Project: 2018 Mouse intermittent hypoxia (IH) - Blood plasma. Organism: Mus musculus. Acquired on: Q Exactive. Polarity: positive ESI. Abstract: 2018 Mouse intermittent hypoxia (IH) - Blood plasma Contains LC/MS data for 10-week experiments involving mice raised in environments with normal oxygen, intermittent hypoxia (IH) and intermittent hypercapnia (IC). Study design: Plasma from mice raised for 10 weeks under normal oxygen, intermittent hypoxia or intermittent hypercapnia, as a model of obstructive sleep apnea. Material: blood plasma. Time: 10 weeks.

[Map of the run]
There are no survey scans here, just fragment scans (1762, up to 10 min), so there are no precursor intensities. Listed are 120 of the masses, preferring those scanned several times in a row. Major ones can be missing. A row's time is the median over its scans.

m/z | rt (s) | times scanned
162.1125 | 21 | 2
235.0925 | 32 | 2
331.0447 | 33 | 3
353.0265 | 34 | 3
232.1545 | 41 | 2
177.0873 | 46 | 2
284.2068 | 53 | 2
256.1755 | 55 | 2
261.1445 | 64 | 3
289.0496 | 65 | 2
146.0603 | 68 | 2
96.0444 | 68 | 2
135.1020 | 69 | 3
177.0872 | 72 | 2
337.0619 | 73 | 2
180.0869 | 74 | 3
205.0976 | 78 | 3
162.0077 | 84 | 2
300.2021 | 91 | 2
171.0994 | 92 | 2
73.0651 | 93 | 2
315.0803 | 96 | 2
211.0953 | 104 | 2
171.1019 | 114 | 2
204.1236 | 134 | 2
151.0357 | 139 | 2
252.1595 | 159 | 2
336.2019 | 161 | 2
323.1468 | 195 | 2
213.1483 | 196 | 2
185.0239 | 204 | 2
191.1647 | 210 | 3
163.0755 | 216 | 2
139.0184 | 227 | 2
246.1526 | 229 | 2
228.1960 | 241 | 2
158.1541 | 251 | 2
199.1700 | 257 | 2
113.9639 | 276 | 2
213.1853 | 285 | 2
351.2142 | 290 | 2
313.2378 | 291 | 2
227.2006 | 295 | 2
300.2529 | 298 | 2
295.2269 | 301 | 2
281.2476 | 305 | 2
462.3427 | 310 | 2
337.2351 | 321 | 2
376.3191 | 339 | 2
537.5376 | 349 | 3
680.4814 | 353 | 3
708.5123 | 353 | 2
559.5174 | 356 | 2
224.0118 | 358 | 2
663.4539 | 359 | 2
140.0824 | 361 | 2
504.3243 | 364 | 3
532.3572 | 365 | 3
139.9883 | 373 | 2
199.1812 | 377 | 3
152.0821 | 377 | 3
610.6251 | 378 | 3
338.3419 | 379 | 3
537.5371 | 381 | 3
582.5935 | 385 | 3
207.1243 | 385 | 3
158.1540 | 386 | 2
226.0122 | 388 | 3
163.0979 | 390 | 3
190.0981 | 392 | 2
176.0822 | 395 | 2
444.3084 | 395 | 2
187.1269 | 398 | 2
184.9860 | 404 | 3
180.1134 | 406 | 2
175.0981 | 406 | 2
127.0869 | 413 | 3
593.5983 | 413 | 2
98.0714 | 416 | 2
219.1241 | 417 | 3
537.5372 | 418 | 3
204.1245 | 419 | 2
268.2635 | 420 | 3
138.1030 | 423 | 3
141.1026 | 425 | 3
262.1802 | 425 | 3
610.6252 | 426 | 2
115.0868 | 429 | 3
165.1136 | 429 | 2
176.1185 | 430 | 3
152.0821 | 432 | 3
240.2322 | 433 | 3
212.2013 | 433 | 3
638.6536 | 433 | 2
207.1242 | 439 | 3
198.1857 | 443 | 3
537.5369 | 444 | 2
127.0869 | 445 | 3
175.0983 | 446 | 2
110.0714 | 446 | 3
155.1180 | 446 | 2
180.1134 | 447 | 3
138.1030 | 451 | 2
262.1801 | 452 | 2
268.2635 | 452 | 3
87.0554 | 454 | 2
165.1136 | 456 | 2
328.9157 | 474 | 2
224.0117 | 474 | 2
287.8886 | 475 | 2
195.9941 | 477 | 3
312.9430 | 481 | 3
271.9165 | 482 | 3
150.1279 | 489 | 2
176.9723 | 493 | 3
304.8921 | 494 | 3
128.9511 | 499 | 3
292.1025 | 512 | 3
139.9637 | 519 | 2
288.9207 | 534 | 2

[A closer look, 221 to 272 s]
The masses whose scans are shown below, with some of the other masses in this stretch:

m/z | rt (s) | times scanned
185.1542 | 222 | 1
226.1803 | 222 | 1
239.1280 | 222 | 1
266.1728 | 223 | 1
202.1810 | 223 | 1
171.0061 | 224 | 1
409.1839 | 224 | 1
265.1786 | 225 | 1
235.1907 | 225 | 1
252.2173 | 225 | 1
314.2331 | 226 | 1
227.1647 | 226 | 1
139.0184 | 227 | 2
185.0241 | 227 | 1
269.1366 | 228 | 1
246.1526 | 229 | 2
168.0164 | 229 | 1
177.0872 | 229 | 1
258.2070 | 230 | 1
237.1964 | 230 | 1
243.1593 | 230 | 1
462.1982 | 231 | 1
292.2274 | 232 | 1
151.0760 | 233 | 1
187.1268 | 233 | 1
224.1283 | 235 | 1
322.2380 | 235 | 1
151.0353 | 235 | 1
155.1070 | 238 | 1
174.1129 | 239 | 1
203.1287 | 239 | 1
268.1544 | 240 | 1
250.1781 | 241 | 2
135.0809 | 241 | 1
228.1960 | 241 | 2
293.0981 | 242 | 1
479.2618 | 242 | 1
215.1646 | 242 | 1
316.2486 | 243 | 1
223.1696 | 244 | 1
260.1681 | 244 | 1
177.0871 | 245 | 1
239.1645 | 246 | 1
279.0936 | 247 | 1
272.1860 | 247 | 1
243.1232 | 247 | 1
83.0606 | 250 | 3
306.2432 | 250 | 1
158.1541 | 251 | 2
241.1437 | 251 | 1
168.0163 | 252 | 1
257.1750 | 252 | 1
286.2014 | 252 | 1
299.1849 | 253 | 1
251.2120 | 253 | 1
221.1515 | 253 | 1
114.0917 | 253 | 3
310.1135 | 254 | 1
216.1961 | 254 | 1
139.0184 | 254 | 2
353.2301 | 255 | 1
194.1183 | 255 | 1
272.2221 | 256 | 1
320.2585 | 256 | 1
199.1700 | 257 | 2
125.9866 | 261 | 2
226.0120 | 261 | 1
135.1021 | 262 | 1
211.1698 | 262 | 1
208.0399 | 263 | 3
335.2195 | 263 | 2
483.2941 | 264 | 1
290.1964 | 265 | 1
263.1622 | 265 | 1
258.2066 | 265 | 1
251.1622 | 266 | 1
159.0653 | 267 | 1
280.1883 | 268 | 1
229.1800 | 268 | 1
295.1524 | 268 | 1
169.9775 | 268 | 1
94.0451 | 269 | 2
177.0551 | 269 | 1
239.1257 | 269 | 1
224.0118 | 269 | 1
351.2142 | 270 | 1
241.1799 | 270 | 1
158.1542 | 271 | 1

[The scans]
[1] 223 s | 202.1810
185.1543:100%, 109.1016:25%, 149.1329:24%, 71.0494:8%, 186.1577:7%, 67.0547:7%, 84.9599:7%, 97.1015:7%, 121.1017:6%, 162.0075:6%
Composition C11H24NO2+; not identified further.
Annotated peaks: 185.1543 = C11H21O2+ (loss of NH3); 149.1329 = C11H17+ (loss of 2 H2O + NH3); 121.1017 = C9H13+; 109.1016 = C8H13+; 97.1015 = C7H13+ (loss of C4H11NO2); 71.0494 = C4H7O+ (loss of C7H17NO); 67.0547 = C5H7+

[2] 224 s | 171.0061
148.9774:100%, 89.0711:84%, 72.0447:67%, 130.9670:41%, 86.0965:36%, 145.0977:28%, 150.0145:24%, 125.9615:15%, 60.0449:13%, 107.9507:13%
No formula scored well. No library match.

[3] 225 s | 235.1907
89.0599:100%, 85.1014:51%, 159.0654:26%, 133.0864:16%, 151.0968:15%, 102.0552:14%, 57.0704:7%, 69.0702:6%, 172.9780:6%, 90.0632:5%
Ion C12H27O4+, likely [M+H]+ of C12H26O4; structure open. Class: Organooxygen compounds.
Annotated peaks: 151.0968 = C6H15O4+ (loss of C6H12); 133.0864 = C6H13O3+ (loss of C6H14O); 89.0599 = C4H9O2+ (loss of C8H18O2); 85.1014 = C6H13+ (loss of C6H14O4); 69.0702 = C5H9+; 57.0704 = C4H9+ (loss of C8H18O4)
Candidates for C12H26O4 [M+H]+, with the chance of each: 41% 2-[2-(2-hexoxyethoxy)ethoxy]ethanol, CCCCCCOCCOCCOCCO; 7% 2-[2-[2-(4-methylpentoxy)ethoxy]ethoxy]ethanol, CC(C)CCCOCCOCCOCCO; 52% not listed

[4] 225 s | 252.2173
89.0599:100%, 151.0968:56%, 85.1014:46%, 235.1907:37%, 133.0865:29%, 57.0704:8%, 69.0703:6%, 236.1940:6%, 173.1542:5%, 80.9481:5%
Elutes with scan 3, and together they fit one molecule, C12H26O4, as [M+H]+ there and [M+NH4]+ here. That would make the ion C12H30NO4+.
Annotated peaks: 235.1907 = C12H27O4+ (loss of NH3); 173.1542 = C10H21O2+; 151.0968 = C6H15O4+ (loss of C6H15N); 133.0865 = C6H13O3+; 89.0599 = C4H9O2+; 85.1014 = C6H13+; 69.0703 = C5H9+; 57.0704 = C4H9+
Candidates for C12H26O4 [M+NH4]+, with the chance of each: 43% 2-[2-(2-hexoxyethoxy)ethoxy]ethanol, CCCCCCOCCOCCOCCO; 16% 2-[2-[2-(4-methylpentoxy)ethoxy]ethoxy]ethanol, CC(C)CCCOCCOCCOCCO; 41% not listed

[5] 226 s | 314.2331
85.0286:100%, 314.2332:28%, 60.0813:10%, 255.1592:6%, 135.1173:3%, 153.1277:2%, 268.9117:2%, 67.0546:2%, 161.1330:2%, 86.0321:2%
CAR 10:1, C17H32NO4, [M]+ (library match). (acylcarnitine).
Annotated peaks: 314.2332 = C17H32NO4+ precursor; 255.1592 = C14H23O4+ (loss of C3H9N); 153.1277 = C10H17O+ (loss of C7H15NO3); 135.1173 = C10H15+ (loss of C7H17NO4); 85.0286 = C4H5O2+; 60.0813 = C3H10N+

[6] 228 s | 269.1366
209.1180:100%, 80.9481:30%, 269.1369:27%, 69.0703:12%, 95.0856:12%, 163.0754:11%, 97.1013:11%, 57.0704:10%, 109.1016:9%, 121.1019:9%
Tentative composition C12H22NaO5+. Another ion of the same compound would help confirm this.
Annotated peaks: 269.1369 = C12H22NaO5+ precursor; 209.1180 = C12H17O3+; 163.0754 = C10H11O2+; 121.1019 = C9H13+; 109.1016 = C8H13+ (loss of C4H9NaO5); 97.1013 = C7H13+ (loss of C5H9NaO5); 95.0856 = C7H11+ (loss of C5H11NaO5); 69.0703 = C5H9+; 57.0704 = C4H9+

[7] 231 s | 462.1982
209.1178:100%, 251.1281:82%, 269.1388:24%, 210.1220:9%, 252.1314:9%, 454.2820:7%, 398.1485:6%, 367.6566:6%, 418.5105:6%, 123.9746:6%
No formula scored well. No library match.

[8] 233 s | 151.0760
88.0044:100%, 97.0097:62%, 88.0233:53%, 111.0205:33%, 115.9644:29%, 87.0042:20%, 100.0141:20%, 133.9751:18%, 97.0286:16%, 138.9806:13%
Fragments with one fitting formula: 97.0286 C5H5O2+. No formula scored well. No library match.

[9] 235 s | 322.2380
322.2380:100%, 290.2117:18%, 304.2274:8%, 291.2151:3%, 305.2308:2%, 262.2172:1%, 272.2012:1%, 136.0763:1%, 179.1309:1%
Ion C19H32NO3+, likely [M+H]+ of C19H31NO3; structure open.
Annotated peaks: 322.2380 = C19H32NO3+ precursor; 304.2274 = C19H30NO2+ (loss of H2O); 290.2117 = C18H28NO2+ (loss of CH4O); 272.2012 = C18H26NO+; 262.2172 = C17H28NO+ (loss of C2H4O2); 136.0763 = C8H10NO+ (loss of C11H22O2)

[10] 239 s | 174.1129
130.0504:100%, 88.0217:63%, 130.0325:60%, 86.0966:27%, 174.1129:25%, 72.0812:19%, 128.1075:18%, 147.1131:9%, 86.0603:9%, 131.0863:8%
Ion C8H16NO3+, likely [M+H]+ of C8H15NO3; structure open.
Annotated peaks: 174.1129 = C8H16NO3+ precursor; 130.0504 = C5H8NO3+ (loss of C3H8); 128.1075 = C7H14NO+ (loss of CH2O2); 86.0966 = C5H12N+ (loss of C3H4O3); 86.0603 = C4H8NO+ (loss of C4H8O2); 72.0812 = C4H10N+ (loss of C4H6O3)
Candidates for C8H15NO3 [M+H]+, with the chance of each: 8% N-acetyl-l-leucine, CC(=O)NC(CC(C)C)C(=O)O; 4% CC(=O)CC(C)NC(C)C(=O)O; 88% not listed

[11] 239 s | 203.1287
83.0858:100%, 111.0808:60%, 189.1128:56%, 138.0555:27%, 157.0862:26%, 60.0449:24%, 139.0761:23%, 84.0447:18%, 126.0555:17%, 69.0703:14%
Ion C10H19O4+, likely [M+H]+ of C10H18O4; structure open.
Annotated peaks: 189.1128 = C9H17O4+ (loss of CH2); 157.0862 = C8H13O3+ (loss of C2H6O); 139.0761 = C8H11O2+; 111.0808 = C7H11O+ (loss of C3H8O3); 83.0858 = C6H11+ (loss of C4H8O4); 69.0703 = C5H9+ (loss of C5H10O4)
Candidates for C10H18O4 [M+H]+, with the chance of each: 7% Dimethyl suberate, COC(=O)CCCCCCC(=O)OC; 3% Sebacic acid, O=C(O)CCCCCCCCC(=O)O; 90% not listed

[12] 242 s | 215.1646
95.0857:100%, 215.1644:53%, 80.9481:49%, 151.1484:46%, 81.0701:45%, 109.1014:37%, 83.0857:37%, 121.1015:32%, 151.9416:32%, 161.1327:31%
Ion C12H23O3+, likely [M+H]+ of C12H22O3; structure open.
Annotated peaks: 215.1644 = C12H23O3+ precursor; 161.1327 = C12H17+ (loss of 3 H2O); 151.1484 = C11H19+ (loss of CH2O2 + H2O); 121.1015 = C9H13+; 109.1014 = C8H13+ (loss of C4H10O3); 95.0857 = C7H11+ (loss of C5H12O3); 83.0857 = C6H11+ (loss of C6H12O3); 81.0701 = C6H9+ (loss of C6H14O3)
Candidates for C12H22O3 [M+H]+, with the chance of each: 10% 11-Oxododecanoic acid, CC(=O)CCCCCCCCCC(=O)O; 90% not listed

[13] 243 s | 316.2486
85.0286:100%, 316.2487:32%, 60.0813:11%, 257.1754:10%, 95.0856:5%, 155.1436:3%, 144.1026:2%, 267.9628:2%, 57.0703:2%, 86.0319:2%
C17H33NO4, seen as [M+H]+: CAR 10:0. The spectrum gives chain length, not branching or attachment site. Class: acylcarnitine.
Annotated peaks: 316.2487 = C17H34NO4+ precursor; 257.1754 = C14H25O4+ (loss of C3H9N); 155.1436 = C10H19O+ (loss of C7H15NO3); 144.1026 = C7H14NO2+ (loss of C10H20O2); 95.0856 = C7H11+; 85.0286 = C4H5O2+; 60.0813 = C3H10N+; 57.0703 = C4H9+

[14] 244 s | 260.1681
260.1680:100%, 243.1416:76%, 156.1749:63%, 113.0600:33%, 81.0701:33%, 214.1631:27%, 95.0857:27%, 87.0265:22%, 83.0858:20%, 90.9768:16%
Ion C13H26NO2S+, likely [M+H]+ of C13H25NO2S; structure open. Class: Carboxylic acids and derivatives.
Annotated peaks: 260.1680 = C13H26NO2S+ precursor; 243.1416 = C13H23O2S+ (loss of NH3); 214.1631 = C12H24NS+ (loss of CH2O2); 156.1749 = C10H22N+ (loss of C3H4O2S); 113.0600 = C6H9O2+ (loss of C7H17NS); 95.0857 = C7H11+ (loss of C6H15NO2S); 87.0265 = C4H7S+ (loss of C9H19NO2); 83.0858 = C6H11+ (loss of C7H15NO2S); 81.0701 = C6H9+ (loss of C7H17NO2S)
Candidates for C13H25NO2S [M+H]+, with the chance of each: 43% 2-nonyl-1,3-thiazolidine-4-carboxylic acid, CCCCCCCCCC1NC(C(=O)O)CS1; 57% not listed

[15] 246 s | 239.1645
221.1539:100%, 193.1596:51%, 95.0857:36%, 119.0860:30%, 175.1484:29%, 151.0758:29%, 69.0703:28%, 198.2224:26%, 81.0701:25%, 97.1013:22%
Tentative: 3,4-Dimethyl-5-pentyl-2-furanpropanoic acid (C14H22O3, [M+H]+), CCCCCc1oc(CCC(=O)O)c(C)c1C, or a close isomer. (Lipids and lipid-like molecules / Fatty Acyls).
Annotated peaks: 221.1539 = C14H21O2+ (loss of H2O); 193.1596 = C13H21O+ (loss of CH2O2); 175.1484 = C13H19+ (loss of CH2O2 + H2O); 151.0758 = C9H11O2+ (loss of C5H12O); 119.0860 = C9H11+ (loss of C5H12O3); 95.0857 = C7H11+ (loss of C7H12O3); 81.0701 = C6H9+ (loss of C8H14O3); 69.0703 = C5H9+ (loss of C9H14O3)

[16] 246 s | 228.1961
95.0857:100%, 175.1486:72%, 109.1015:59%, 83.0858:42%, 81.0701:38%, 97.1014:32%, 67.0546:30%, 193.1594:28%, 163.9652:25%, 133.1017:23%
Composition C13H26NO2+; not identified further. Class: Fatty Acyls.
Annotated peaks: 193.1594 = C13H21O+ (loss of H2O + NH3); 175.1486 = C13H19+ (loss of 2 H2O + NH3); 133.1017 = C10H13+; 109.1015 = C8H13+ (loss of C5H13NO2); 97.1014 = C7H13+ (loss of C6H13NO2); 95.0857 = C7H11+ (loss of C6H15NO2); 83.0858 = C6H11+ (loss of C7H15NO2); 81.0701 = C6H9+ (loss of C7H17NO2); 67.0546 = C5H7+ (loss of C8H19NO2)

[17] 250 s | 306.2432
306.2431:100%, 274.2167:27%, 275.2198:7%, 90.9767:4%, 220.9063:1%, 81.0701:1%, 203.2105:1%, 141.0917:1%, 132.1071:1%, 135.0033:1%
Composition C19H32NO2+; not identified further.
Annotated peaks: 306.2431 = C19H32NO2+ precursor; 274.2167 = C18H28NO+ (loss of CH4O); 81.0701 = C6H9+

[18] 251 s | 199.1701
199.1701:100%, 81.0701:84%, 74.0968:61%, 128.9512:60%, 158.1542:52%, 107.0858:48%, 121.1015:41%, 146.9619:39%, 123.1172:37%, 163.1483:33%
Composition C12H23O2+; not identified further.
Annotated peaks: 199.1701 = C12H23O2+ precursor; 163.1483 = C12H19+ (loss of 2 H2O); 123.1172 = C9H15+ (loss of C3H8O2); 121.1015 = C9H13+; 107.0858 = C8H11+; 81.0701 = C6H9+ (loss of C6H14O2)

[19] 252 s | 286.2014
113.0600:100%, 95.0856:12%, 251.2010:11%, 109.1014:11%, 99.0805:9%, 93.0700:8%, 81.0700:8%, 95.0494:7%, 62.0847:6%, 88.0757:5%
Composition C15H28NO4+; not identified further.
Annotated peaks: 113.0600 = C6H9O2+ (loss of C9H19NO2); 109.1014 = C8H13+ (loss of C7H15NO4); 99.0805 = C6H11O+ (loss of C9H17NO3); 95.0856 = C7H11+ (loss of C8H17NO4); 95.0494 = C6H7O+ (loss of C9H21NO3); 93.0700 = C7H9+ (loss of C8H19NO4); 81.0700 = C6H9+

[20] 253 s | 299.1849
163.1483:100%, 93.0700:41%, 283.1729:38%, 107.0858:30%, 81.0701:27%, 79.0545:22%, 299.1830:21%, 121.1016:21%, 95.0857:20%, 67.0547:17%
Tentative composition C16H27O5+.
Annotated peaks: 299.1830 = C16H27O5+ precursor; 163.1483 = C12H19+ (loss of C4H8O5); 121.1016 = C9H13+ (loss of C7H14O5); 107.0858 = C8H11+ (loss of C8H16O5); 95.0857 = C7H11+; 93.0700 = C7H9+; 81.0701 = C6H9+; 79.0545 = C6H7+; 67.0547 = C5H7+

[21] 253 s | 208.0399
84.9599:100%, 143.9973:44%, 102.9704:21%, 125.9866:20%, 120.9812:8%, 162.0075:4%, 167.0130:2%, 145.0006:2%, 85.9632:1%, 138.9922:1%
Probably not a sample metabolite as such: calcium adduct ion, CaC7H10N3O2+.

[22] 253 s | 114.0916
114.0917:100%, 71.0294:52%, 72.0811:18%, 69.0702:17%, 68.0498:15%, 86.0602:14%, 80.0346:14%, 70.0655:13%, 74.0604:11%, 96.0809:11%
Ion C6H12NO+, likely [M+H]+ of C6H11NO; structure open.
Annotated peaks: 114.0917 = C6H12NO+ precursor; 96.0809 = C6H10N+ (loss of H2O); 86.0602 = C4H8NO+ (loss of C2H4); 74.0604 = C3H8NO+ (loss of C3H4); 72.0811 = C4H10N+ (loss of C2H2O); 70.0655 = C4H8N+ (loss of C2H4O); 69.0702 = C5H9+ (loss of CH3NO); 68.0498 = C4H6N+ (loss of C2H6O)

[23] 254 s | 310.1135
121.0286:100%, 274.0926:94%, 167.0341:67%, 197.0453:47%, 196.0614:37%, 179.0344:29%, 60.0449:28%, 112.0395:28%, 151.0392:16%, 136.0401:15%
[M+H]+ of C11H19NO9; a weak lead is N-acetylneuraminate, CC(=O)NC1C(O)CC(O)(C(=O)O)OC1C(O)C(O)CO or something close to it. Class: Organooxygen compounds.
Annotated peaks: 274.0926 = C11H16NO7+ (loss of 2 H2O); 197.0453 = C9H9O5+; 196.0614 = C9H10NO4+; 179.0344 = C9H7O4+; 167.0341 = C8H7O4+; 151.0392 = C8H7O3+; 136.0401 = C7H6NO2+; 121.0286 = C7H5O2+; 112.0395 = C5H6NO2+ (loss of C6H14O7); 60.0449 = C2H6NO+
Candidates for C11H19NO9 [M+H]+, with the chance of each: 39% N-acetylneuraminate, CC(=O)NC1C(O)CC(O)(C(=O)O)OC1C(O)C(O)CO; 21% Aceneuramic acid, CC(=O)NC(C(O)CC(=O)C(=O)O)C(O)C(O)C(O)CO; 6% CC(=O)NC1C(O)CC(O)(C(=O)O)OC(CO)C(O)C1O; 5% CC(=O)NC(C(O)C(O)CO)C1OC(O)(C(=O)O)CC1O; 5% CC(=O)NC1C(O)CC(O)(C(=O)O)OC(C(O)CO)C1O; 24% not listed

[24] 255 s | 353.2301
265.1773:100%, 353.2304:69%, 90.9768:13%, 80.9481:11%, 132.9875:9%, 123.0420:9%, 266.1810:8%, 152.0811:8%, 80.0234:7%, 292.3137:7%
Ion C18H34NaO5+, likely [M+Na]+ of C18H34O5; structure open.
Annotated peaks: 353.2304 = C18H34NaO5+ precursor; 265.1773 = C14H26NaO3+ (loss of C4H8O2); 123.0420 = C5H8NaO2+

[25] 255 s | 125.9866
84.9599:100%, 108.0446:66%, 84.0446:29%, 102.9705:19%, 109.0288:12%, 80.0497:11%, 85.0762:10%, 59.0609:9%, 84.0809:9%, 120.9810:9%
No formula scored well. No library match.

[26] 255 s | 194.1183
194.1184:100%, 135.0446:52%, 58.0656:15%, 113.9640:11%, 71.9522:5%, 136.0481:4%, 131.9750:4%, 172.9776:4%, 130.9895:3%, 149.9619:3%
Composition C11H16NO2+; not identified further. A better scan would help confirm this.
Annotated peaks: 194.1184 = C11H16NO2+ precursor; 135.0446 = C8H7O2+ (loss of C3H9N); 58.0656 = C3H8N+ (loss of C8H8O2)

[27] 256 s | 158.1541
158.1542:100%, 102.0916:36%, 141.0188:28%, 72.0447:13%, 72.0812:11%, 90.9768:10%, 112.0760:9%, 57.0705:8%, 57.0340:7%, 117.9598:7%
Ion C9H20NO+, likely [M+H]+ of C9H19NO; structure open.
Annotated peaks: 158.1542 = C9H20NO+ precursor; 102.0916 = C5H12NO+ (loss of C4H8); 72.0812 = C4H10N+ (loss of C5H10O); 72.0447 = C3H6NO+ (loss of C6H14); 57.0705 = C4H9+ (loss of C5H11NO); 57.0340 = C3H5O+ (loss of C6H15N)

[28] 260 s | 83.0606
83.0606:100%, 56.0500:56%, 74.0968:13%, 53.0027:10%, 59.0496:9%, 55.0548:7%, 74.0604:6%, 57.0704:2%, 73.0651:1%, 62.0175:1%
Ion C4H7N2+, likely [M+H]+ of C4H6N2; structure open.
Annotated peaks: 83.0606 = C4H7N2+ precursor; 56.0500 = C3H6N+ (loss of HCN)
Candidates for C4H6N2 [M+H]+, with the chance of each: 42% Fomepizole, Cc1cn[nH]c1; 8% 4-methylimidazole, Cc1cnc[nH]1; 50% not listed

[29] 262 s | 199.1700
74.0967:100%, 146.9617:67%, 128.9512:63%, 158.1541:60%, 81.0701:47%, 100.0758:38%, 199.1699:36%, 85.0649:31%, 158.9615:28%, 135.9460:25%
Composition C12H23O2+; not identified further. Much of the strong signal is not assigned to this ion.

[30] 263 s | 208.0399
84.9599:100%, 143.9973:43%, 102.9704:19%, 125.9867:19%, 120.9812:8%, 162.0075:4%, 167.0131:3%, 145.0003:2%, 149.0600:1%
Probably not a sample metabolite as such: calcium adduct ion, CaC7H10N3O2+.

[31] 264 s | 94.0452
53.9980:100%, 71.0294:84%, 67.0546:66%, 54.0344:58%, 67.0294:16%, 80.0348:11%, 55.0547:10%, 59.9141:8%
No formula scored well. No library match.

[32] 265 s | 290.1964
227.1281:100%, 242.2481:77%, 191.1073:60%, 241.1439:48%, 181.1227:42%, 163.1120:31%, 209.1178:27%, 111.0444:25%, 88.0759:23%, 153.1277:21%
Composition C14H28NO5+; not identified further.
Annotated peaks: 241.1439 = C13H21O4+; 227.1281 = C12H19O4+; 209.1178 = C12H17O3+; 191.1073 = C12H15O2+; 181.1227 = C11H17O2+; 163.1120 = C11H15O+; 153.1277 = C10H17O+ (loss of C4H11NO4); 111.0444 = C6H7O2+

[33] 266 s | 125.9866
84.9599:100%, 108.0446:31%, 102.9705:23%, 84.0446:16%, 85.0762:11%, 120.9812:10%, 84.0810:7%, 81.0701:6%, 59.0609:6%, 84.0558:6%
Probably not a sample metabolite as such: calcium adduct ion, CaC3H4NO2+.

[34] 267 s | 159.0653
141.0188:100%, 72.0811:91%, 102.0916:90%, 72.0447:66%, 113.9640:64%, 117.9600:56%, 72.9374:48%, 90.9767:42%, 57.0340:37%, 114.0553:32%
Tentative composition C7H11O4+. Possibly formed in the source. Much of the strong signal is not assigned to this ion.

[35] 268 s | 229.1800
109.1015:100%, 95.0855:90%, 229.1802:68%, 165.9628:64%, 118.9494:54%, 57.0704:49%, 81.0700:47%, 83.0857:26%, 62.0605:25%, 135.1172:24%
Ion C13H25O3+, likely [M+H]+ of C13H24O3; structure open.
Annotated peaks: 229.1802 = C13H25O3+ precursor; 135.1172 = C10H15+; 109.1015 = C8H13+ (loss of C5H12O3); 95.0855 = C7H11+ (loss of C6H14O3); 83.0857 = C6H11+ (loss of C7H14O3); 81.0700 = C6H9+ (loss of C7H16O3); 57.0704 = C4H9+ (loss of C9H16O3)

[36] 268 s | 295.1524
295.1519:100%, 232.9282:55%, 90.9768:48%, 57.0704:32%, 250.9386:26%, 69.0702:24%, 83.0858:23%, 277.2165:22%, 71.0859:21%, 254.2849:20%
Ion C14H24NaO5+, likely [M+Na]+ of C14H24O5; structure open. Another ion of the same compound would help confirm this.
Annotated peaks: 295.1519 = C14H24NaO5+ precursor; 83.0858 = C6H11+; 71.0859 = C5H11+; 69.0702 = C5H9+; 57.0704 = C4H9+

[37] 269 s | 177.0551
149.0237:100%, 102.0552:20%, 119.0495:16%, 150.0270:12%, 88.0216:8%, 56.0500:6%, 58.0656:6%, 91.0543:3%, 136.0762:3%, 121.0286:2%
Composition C10H9O3+; not identified further. Possibly formed in the source.
Annotated peaks: 149.0237 = C8H5O3+ (loss of C2H4); 119.0495 = C8H7O+ (loss of C2H2O2)

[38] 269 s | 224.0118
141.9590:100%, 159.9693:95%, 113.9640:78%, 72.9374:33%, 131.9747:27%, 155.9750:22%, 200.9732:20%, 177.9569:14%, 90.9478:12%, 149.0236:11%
Likely inorganic or metal-containing ion.

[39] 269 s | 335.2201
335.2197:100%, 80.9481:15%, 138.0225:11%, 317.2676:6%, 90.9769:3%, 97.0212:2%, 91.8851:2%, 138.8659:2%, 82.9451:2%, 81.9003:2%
Tentative composition C18H32NaO4+. Another ion of the same compound would help confirm this.

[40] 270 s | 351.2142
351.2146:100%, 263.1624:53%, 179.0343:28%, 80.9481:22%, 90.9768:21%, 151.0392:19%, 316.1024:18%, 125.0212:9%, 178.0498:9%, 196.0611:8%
Tentative composition C18H32NaO5+.

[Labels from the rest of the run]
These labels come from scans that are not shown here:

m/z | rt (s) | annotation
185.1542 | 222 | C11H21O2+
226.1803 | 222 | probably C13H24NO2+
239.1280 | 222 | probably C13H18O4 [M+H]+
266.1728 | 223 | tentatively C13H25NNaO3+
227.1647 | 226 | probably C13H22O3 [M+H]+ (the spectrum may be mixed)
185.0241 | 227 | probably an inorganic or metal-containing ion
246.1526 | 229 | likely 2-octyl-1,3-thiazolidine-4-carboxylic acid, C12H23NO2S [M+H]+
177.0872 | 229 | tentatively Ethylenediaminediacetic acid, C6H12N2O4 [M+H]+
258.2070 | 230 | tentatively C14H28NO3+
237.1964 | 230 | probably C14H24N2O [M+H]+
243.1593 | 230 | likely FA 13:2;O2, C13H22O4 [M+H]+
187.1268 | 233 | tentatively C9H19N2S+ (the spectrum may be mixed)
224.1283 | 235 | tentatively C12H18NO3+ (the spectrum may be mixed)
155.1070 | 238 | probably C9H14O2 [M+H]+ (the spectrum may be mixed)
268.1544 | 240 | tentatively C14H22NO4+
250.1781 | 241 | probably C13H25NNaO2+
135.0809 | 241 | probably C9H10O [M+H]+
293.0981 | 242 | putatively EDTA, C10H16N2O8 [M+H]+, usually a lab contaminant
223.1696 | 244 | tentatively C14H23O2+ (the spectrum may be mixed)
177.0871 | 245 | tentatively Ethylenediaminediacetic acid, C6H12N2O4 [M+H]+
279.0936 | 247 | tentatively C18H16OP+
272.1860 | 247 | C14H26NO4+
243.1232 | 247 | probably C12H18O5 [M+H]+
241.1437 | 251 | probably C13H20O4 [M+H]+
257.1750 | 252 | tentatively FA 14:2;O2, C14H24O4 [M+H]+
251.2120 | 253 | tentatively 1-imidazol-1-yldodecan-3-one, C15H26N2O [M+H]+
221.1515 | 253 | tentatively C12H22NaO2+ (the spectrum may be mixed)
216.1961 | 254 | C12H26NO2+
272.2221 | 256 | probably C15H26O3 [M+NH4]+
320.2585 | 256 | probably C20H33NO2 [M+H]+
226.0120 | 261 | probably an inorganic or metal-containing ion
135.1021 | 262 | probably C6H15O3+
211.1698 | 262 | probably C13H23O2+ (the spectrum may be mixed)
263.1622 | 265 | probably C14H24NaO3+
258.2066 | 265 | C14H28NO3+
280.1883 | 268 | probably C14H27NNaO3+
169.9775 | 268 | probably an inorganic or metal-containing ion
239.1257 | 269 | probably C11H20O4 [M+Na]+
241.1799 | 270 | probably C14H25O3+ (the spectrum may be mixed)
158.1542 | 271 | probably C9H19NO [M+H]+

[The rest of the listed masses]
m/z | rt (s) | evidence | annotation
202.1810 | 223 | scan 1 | C11H24NO2+
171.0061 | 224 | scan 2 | unknown
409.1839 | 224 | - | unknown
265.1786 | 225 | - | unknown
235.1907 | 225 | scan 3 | probably C12H26O4 [M+H]+
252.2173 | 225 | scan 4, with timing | probably [M+NH4]+ of the molecule that gives 235.1907 (C12H26O4)
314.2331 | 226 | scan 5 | putatively CAR 10:1, C17H32NO4 [M]+
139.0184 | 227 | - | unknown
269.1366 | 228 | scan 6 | tentatively C12H22NaO5+
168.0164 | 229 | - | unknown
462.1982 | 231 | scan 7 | unknown
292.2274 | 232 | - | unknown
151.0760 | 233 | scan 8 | unknown
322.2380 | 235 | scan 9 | probably C19H31NO3 [M+H]+
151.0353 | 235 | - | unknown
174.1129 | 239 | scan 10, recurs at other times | probably C8H15NO3 [M+H]+ (perhaps background, or a peak's tail)
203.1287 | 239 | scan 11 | probably C10H18O4 [M+H]+
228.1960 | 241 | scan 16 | C13H26NO2+
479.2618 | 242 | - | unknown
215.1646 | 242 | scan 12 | probably C12H22O3 [M+H]+
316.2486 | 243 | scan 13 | putatively CAR 10:0, C17H33NO4 [M+H]+
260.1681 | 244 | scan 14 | probably C13H25NO2S [M+H]+
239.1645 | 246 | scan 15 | tentatively 3,4-Dimethyl-5-pentyl-2-furanpropanoic acid or an isomer, C14H22O3 [M+H]+
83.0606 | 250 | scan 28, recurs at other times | probably C4H6N2 [M+H]+ (perhaps background, or a peak's tail)
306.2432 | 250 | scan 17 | C19H32NO2+
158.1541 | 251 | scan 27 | probably C9H19NO [M+H]+
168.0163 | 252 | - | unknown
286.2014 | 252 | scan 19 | C15H28NO4+
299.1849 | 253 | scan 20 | tentatively C16H27O5+
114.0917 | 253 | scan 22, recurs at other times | probably C6H11NO [M+H]+ (perhaps background, or a peak's tail)
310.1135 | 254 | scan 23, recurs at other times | tentatively N-acetylneuraminate or an isomer, C11H19NO9 [M+H]+ (perhaps background, or a peak's tail)
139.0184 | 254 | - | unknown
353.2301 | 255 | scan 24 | probably C18H34O5 [M+Na]+
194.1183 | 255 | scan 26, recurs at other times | probably C11H16NO2+ (perhaps background, or a peak's tail)
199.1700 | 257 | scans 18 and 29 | C12H23O2+
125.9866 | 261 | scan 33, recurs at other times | probably a calcium adduct ion (perhaps background, or a peak's tail)
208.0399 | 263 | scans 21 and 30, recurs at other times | probably a calcium adduct ion (perhaps background, or a peak's tail)
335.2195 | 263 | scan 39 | tentatively C18H32NaO4+
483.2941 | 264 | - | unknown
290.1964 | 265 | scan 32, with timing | probably [M+NH4]+ of the molecule that gives 295.1524 (C14H24O5)
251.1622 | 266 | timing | probably [M+Na]+ of the molecule that gives 229.1800 (C13H24O3)
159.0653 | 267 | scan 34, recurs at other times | tentatively C7H11O4+ (the spectrum may be mixed) (perhaps background, or a peak's tail)
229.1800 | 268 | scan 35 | probably C13H24O3 [M+H]+
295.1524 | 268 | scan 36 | probably C14H24O5 [M+Na]+
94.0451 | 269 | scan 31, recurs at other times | unknown (perhaps background, or a peak's tail)
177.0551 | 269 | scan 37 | probably C10H9O3+
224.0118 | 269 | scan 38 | probably an inorganic or metal-containing ion
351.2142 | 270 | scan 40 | tentatively C18H32NaO5+

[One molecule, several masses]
- At 225 s, 2 masses probably come from one molecule, C12H26O4: 235.1907 [M+H]+ and 252.2173 [M+NH4]+.
- At 268 s, 2 masses probably come from one molecule, C13H24O3: 229.1800 [M+H]+ and 251.1622 [M+Na]+.
- At 268 s, 2 masses probably come from one molecule, C14H24O5: 295.1524 [M+Na]+ and 290.1964 [M+NH4]+.